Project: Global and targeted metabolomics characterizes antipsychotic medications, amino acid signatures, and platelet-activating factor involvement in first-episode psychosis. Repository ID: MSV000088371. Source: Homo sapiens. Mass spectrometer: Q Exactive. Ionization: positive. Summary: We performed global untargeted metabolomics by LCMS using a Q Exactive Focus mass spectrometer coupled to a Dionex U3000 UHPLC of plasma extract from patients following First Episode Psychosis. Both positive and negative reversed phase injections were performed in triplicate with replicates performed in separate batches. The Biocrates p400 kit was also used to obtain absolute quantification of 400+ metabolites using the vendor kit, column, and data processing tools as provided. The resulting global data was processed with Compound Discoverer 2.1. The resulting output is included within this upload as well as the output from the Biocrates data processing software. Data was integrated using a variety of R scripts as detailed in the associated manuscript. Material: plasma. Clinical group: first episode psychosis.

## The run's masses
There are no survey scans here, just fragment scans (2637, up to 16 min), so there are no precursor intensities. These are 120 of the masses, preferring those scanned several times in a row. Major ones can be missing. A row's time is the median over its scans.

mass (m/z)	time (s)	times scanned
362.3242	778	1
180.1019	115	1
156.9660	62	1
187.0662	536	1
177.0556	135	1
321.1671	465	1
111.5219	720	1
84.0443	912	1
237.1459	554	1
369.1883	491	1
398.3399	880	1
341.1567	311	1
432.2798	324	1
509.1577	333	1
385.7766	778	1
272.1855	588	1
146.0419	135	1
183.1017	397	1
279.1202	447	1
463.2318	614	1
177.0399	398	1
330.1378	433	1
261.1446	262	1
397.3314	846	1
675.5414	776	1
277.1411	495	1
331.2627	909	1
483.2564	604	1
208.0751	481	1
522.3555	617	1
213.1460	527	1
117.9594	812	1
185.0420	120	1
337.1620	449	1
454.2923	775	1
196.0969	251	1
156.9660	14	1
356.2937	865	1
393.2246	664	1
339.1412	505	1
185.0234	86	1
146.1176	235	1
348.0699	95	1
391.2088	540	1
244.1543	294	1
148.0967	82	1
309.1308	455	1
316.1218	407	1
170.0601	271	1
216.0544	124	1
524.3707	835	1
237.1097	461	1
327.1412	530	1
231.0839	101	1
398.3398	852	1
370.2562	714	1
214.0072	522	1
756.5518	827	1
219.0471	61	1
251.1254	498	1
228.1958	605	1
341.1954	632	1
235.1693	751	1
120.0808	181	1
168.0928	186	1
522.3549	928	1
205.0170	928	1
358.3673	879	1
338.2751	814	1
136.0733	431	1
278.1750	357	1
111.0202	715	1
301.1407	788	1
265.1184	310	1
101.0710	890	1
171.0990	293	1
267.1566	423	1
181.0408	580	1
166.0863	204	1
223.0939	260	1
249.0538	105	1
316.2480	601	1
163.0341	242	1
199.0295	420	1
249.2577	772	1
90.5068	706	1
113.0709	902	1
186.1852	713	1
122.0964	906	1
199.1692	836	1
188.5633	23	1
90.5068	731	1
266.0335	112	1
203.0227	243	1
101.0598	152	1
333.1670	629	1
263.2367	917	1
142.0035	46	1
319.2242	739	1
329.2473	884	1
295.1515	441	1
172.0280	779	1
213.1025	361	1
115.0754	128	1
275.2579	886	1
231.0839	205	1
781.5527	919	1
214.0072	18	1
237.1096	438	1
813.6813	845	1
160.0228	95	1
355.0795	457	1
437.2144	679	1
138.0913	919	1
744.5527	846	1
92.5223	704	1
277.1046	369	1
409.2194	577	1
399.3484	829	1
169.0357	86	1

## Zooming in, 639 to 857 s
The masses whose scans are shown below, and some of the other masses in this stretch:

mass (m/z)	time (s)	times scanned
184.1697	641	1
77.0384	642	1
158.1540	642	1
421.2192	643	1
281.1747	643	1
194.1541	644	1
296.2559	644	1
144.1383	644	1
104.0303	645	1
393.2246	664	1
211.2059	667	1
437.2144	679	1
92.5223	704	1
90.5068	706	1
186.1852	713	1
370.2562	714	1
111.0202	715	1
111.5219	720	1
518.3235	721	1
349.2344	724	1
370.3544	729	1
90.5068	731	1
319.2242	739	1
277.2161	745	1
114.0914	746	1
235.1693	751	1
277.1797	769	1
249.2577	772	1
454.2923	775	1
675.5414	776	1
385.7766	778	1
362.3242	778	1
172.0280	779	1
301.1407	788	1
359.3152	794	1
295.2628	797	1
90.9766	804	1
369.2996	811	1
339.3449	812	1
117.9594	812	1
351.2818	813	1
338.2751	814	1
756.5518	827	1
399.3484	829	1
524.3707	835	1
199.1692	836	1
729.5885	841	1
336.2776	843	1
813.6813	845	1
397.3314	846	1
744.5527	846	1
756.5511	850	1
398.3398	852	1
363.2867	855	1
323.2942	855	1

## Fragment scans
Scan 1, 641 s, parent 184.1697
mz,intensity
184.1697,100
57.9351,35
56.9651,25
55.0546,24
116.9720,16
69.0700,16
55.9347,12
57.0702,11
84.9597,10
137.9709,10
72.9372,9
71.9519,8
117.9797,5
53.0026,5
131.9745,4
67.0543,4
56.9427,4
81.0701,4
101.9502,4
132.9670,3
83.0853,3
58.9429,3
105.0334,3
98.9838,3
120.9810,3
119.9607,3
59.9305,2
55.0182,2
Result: Best ion formula, uncertain: C11H22NO+.

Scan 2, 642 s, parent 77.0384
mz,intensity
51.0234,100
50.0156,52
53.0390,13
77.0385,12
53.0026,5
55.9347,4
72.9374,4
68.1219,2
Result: Best ion formula, uncertain: C6H5+.
Annotated peaks:
m/z 77.0385 precursor
m/z 51.0234 C4H3+ (C2H2 lost)
m/z 50.0156 C4H2+•

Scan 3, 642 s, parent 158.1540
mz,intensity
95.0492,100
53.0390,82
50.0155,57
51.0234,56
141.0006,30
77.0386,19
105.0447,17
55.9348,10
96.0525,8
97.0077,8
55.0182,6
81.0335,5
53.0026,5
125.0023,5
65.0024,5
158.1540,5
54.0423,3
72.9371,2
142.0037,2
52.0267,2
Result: Best ion formula, uncertain: C9H20NO+. The call may need more than this one scan.

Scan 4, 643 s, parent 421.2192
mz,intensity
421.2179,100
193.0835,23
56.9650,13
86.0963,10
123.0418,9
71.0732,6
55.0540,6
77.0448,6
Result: Small ions: 86.0963 C5H12N+, 55.0540 C4H7+. No confident formula. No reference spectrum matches.

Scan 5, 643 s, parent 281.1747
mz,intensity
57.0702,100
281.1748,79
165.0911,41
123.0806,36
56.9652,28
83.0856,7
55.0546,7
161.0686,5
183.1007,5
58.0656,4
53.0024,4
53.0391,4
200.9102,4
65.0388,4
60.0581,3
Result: The ion is C16H25O4+.
Annotated peaks:
m/z 281.1748 precursor
m/z 183.1007 C10H15O3+ (C6H10O lost)
m/z 165.0911 C10H13O2+
m/z 123.0806 C8H11O+
m/z 83.0856 C6H11+
m/z 57.0702 C4H9+
m/z 55.0546 C4H7+
m/z 53.0024 C3HO+

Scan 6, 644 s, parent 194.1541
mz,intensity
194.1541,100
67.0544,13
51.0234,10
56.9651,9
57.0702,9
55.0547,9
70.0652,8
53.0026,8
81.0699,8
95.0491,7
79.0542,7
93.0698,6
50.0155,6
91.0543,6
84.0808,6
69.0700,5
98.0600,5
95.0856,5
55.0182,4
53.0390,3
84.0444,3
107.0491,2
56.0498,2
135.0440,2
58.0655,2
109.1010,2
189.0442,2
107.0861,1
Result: Best ion formula, uncertain: C12H20NO+.
Annotated peaks:
m/z 194.1541 precursor
m/z 109.1010 C8H13+ (C4H7NO lost)
m/z 107.0861 C8H11+ (C4H9NO lost)
m/z 107.0491 C7H7O+ (C5H13N lost)
m/z 98.0600 C5H8NO+ (C7H12 lost)
m/z 95.0856 C7H11+ (C5H9NO lost)
m/z 95.0491 C6H7O+ (C6H13N lost)
m/z 93.0698 C7H9+
m/z 91.0543 C7H7+
m/z 84.0808 C5H10N+
m/z 84.0444 C4H6NO+
m/z 81.0699 C6H9+
m/z 79.0542 C6H7+
m/z 70.0652 C4H8N+
m/z 69.0700 C5H9+
m/z 67.0544 C5H7+
m/z 58.0655 C3H8N+
m/z 57.0702 C4H9+
m/z 56.0498 C3H6N+
m/z 55.0547 C4H7+
m/z 55.0182 C3H3O+
m/z 53.0390 C4H5+
m/z 53.0026 C3HO+
m/z 51.0234 C4H3+
m/z 50.0155 C4H2+•

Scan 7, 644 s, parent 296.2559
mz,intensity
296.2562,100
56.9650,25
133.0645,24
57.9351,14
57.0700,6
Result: The ion is C16H35NNaO2+. Another ion of the same compound would help confirm this.

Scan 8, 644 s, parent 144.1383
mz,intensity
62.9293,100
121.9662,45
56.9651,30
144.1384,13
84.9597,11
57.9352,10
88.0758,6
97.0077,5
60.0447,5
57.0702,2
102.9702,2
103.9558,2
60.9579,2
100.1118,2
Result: The ion is C8H18NO+. Much of the strong signal is not assigned to this ion.

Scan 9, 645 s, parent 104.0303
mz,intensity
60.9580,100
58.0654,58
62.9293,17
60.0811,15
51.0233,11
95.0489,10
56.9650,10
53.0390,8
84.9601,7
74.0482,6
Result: No confident formula. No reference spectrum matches.

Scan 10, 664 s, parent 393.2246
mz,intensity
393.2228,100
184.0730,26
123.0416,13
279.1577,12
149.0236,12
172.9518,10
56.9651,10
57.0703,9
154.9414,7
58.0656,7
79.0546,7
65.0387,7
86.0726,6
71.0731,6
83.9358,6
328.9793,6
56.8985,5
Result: Small ions: 79.0546 C6H7+, 65.0387 C5H5+, 58.0656 C3H8N+, 57.0703 C4H9+. No confident formula. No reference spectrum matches.

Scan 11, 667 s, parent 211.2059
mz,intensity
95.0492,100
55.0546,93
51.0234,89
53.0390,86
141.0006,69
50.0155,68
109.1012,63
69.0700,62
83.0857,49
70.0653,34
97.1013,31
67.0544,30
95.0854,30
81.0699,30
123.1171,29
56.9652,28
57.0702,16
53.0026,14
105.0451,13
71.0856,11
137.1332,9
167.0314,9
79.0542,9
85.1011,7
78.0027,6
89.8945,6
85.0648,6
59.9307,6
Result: Small ions: 137.1332 C10H17+, 123.1171 C9H15+, 109.1012 C8H13+, 97.1013 C7H13+, 95.0854 C7H11+, 85.1011 C6H13+, 83.0857 C6H11+, 81.0699 C6H9+, 71.0856 C5H11+, 69.0700 C5H9+, 67.0544 C5H7+, 57.0702 C4H9+, 55.0546 C4H7+, 53.0390 C4H5+. No confident formula. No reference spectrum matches.

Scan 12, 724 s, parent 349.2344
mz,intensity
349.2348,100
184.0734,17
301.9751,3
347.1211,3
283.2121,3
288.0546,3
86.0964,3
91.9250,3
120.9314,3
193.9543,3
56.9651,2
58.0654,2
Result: Small ions: 86.0964 C5H12N+, 58.0654 C3H8N+. No confident formula. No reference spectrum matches.

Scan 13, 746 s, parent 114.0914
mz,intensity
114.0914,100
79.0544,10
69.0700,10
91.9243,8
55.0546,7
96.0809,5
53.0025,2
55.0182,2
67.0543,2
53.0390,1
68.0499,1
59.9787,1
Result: [M+H]+ of C6H11NO; best candidate, uncertain: Caprolactam, OC1=NCCCCC1.
Ranked candidates for C6H11NO [M+H]+:
70% Caprolactam, OC1=NCCCCC1
7% Cyclohexanone oxime, ON=C1CCCCC1
23% something else
Annotated peaks:
m/z 114.0914 precursor
m/z 96.0809 C6H10N+ (H2O lost)
m/z 79.0544 C6H7+ (H2O + NH3 lost)
m/z 69.0700 C5H9+ (CH3NO lost)
m/z 68.0499 C4H6N+ (C2H6O lost)
m/z 67.0543 C5H7+ (CH5NO lost)
m/z 55.0546 C4H7+ (C2H5NO lost)
m/z 55.0182 C3H3O+ (C3H9N lost)
m/z 53.0390 C4H5+ (C2H7NO lost)
m/z 53.0025 C3HO+

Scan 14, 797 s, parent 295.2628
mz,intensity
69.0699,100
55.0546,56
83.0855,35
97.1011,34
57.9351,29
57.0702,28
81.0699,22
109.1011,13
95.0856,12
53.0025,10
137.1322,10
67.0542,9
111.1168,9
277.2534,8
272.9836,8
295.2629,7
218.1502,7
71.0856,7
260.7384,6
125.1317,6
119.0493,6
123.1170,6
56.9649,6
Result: The ion is C19H35O2+.
Annotated peaks:
m/z 295.2629 precursor
m/z 277.2534 C19H33O+ (H2O lost)
m/z 137.1322 C10H17+
m/z 125.1317 C9H17+
m/z 123.1170 C9H15+
m/z 111.1168 C8H15+
m/z 109.1011 C8H13+
m/z 97.1011 C7H13+
m/z 95.0856 C7H11+
m/z 83.0855 C6H11+
m/z 81.0699 C6H9+
m/z 71.0856 C5H11+
m/z 69.0699 C5H9+
m/z 67.0542 C5H7+
m/z 57.0702 C4H9+
m/z 55.0546 C4H7+
m/z 53.0025 C3HO+

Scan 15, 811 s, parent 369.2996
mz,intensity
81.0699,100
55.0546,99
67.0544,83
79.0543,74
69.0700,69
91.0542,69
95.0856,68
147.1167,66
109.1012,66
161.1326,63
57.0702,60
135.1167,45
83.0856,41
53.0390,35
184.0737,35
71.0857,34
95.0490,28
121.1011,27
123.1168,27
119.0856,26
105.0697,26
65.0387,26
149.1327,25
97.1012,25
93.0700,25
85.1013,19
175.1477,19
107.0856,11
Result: Formula candidates: C22H41O4+ 0.81. Top candidate: [M+H]+ of C22H40O4. Under C22H41O4+: assigned ions: 175.1477 C13H19+, 161.1326 C12H17+, 149.1327 C11H17+, 147.1167 C11H15+, 135.1167 C10H15+, 123.1168 C9H15+, 121.1011 C9H13+, 119.0856 C9H11+, 109.1012 C8H13+, 107.0856 C8H11+, 105.0697 C8H9+, 97.1012 C7H13+, 95.0856 C7H11+, 95.0490 C6H7O+, 93.0700 C7H9+, 91.0542 C7H7+, 85.1013 C6H13+, 83.0856 C6H11+, 81.0699 C6H9+, 79.0543 C6H7+, 71.0857 C5H11+, 69.0700 C5H9+, 67.0544 C5H7+, 65.0387 C5H5+, 57.0702 C4H9+, 55.0546 C4H7+, 53.0390 C4H5+. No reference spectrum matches.

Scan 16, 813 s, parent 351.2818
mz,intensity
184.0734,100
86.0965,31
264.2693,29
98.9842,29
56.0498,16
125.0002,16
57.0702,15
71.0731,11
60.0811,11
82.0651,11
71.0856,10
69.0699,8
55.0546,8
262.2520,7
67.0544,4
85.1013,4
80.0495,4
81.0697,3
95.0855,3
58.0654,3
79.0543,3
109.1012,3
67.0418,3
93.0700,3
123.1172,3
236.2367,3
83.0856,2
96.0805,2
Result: Small ions: 86.0965 C5H12N+, 82.0651 C5H8N+, 71.0856 C5H11+, 69.0699 C5H9+, 60.0811 C3H10N+, 57.0702 C4H9+, 56.0498 C3H6N+, 55.0546 C4H7+. No confident formula. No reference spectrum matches.

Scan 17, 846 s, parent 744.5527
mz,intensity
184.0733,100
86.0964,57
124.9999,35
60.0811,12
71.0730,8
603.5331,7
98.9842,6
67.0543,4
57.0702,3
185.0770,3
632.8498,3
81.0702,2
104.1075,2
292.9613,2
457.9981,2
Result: The ion is C41H79NO8P+.
Annotated peaks:
m/z 603.5331 C39H71O4+
m/z 184.0733 C5H15NO4P+
m/z 124.9999 C2H6O4P+
m/z 98.9842 H4O4P+
m/z 86.0964 C5H12N+
m/z 67.0543 C5H7+
m/z 60.0811 C3H10N+

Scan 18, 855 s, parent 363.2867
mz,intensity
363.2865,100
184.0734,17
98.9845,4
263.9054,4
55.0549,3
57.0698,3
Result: Small ions: 57.0698 C4H9+, 55.0549 C4H7+. No confident formula. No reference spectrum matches.

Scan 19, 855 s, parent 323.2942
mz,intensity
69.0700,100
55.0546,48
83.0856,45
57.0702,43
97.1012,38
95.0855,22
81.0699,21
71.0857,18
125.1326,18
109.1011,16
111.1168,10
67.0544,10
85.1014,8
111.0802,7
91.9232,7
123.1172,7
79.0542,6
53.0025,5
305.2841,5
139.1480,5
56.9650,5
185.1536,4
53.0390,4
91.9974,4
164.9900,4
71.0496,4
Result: The ion is C21H39O2+.
Annotated peaks:
m/z 305.2841 C21H37O+ (H2O lost)
m/z 185.1536 C11H21O2+
m/z 139.1480 C10H19+
m/z 125.1326 C9H17+
m/z 123.1172 C9H15+
m/z 111.1168 C8H15+
m/z 111.0802 C7H11O+
m/z 109.1011 C8H13+
m/z 97.1012 C7H13+
m/z 95.0855 C7H11+
m/z 85.1014 C6H13+
m/z 83.0856 C6H11+
m/z 81.0699 C6H9+
m/z 79.0542 C6H7+
m/z 71.0857 C5H11+
m/z 69.0700 C5H9+
m/z 67.0544 C5H7+
m/z 57.0702 C4H9+
m/z 55.0546 C4H7+
m/z 53.0390 C4H5+
m/z 53.0025 C3HO+

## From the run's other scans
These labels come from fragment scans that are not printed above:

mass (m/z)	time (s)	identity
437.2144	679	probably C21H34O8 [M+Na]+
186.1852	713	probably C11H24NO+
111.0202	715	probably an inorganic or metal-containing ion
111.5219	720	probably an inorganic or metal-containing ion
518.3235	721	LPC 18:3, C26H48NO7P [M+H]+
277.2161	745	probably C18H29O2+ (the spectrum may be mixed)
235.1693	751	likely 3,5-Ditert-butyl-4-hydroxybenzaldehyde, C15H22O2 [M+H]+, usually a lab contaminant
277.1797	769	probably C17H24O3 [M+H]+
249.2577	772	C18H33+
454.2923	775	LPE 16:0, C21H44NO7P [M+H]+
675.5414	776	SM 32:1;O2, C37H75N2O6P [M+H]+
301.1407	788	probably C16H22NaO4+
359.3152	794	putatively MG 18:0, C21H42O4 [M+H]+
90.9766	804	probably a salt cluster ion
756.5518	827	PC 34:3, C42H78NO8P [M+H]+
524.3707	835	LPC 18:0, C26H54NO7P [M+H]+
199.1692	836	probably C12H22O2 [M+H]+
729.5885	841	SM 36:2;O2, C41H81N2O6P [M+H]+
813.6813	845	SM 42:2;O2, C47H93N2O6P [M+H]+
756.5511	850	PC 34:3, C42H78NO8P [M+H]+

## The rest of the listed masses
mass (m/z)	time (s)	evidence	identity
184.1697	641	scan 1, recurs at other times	tentatively C11H22NO+ (perhaps background, or a peak's tail)
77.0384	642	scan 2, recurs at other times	tentatively C6H5+ (perhaps background, or a peak's tail)
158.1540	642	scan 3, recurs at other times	tentatively C9H20NO+ (perhaps background, or a peak's tail)
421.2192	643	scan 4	unlabelled
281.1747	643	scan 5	C16H25O4+
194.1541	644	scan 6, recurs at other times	tentatively C12H20NO+ (perhaps background, or a peak's tail)
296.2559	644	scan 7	probably C16H35NNaO2+
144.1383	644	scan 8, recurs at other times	probably C8H18NO+ (the spectrum may be mixed) (perhaps background, or a peak's tail)
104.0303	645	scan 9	unlabelled
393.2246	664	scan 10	unlabelled
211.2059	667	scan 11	unlabelled
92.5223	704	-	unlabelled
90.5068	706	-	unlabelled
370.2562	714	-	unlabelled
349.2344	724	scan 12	unlabelled
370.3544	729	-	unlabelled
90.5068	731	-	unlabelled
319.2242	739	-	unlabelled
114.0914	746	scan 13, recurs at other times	tentatively Caprolactam, C6H11NO [M+H]+, usually a lab contaminant (perhaps background, or a peak's tail)
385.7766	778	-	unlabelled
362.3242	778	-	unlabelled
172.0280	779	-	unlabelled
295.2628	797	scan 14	C19H35O2+
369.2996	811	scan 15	unlabelled
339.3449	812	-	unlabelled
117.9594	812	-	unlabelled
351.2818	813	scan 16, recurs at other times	unlabelled (perhaps background, or a peak's tail)
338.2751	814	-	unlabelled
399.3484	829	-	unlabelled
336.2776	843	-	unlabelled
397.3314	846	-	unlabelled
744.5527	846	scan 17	C41H79NO8P+
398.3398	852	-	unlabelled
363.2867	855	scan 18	unlabelled
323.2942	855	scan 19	C21H39O2+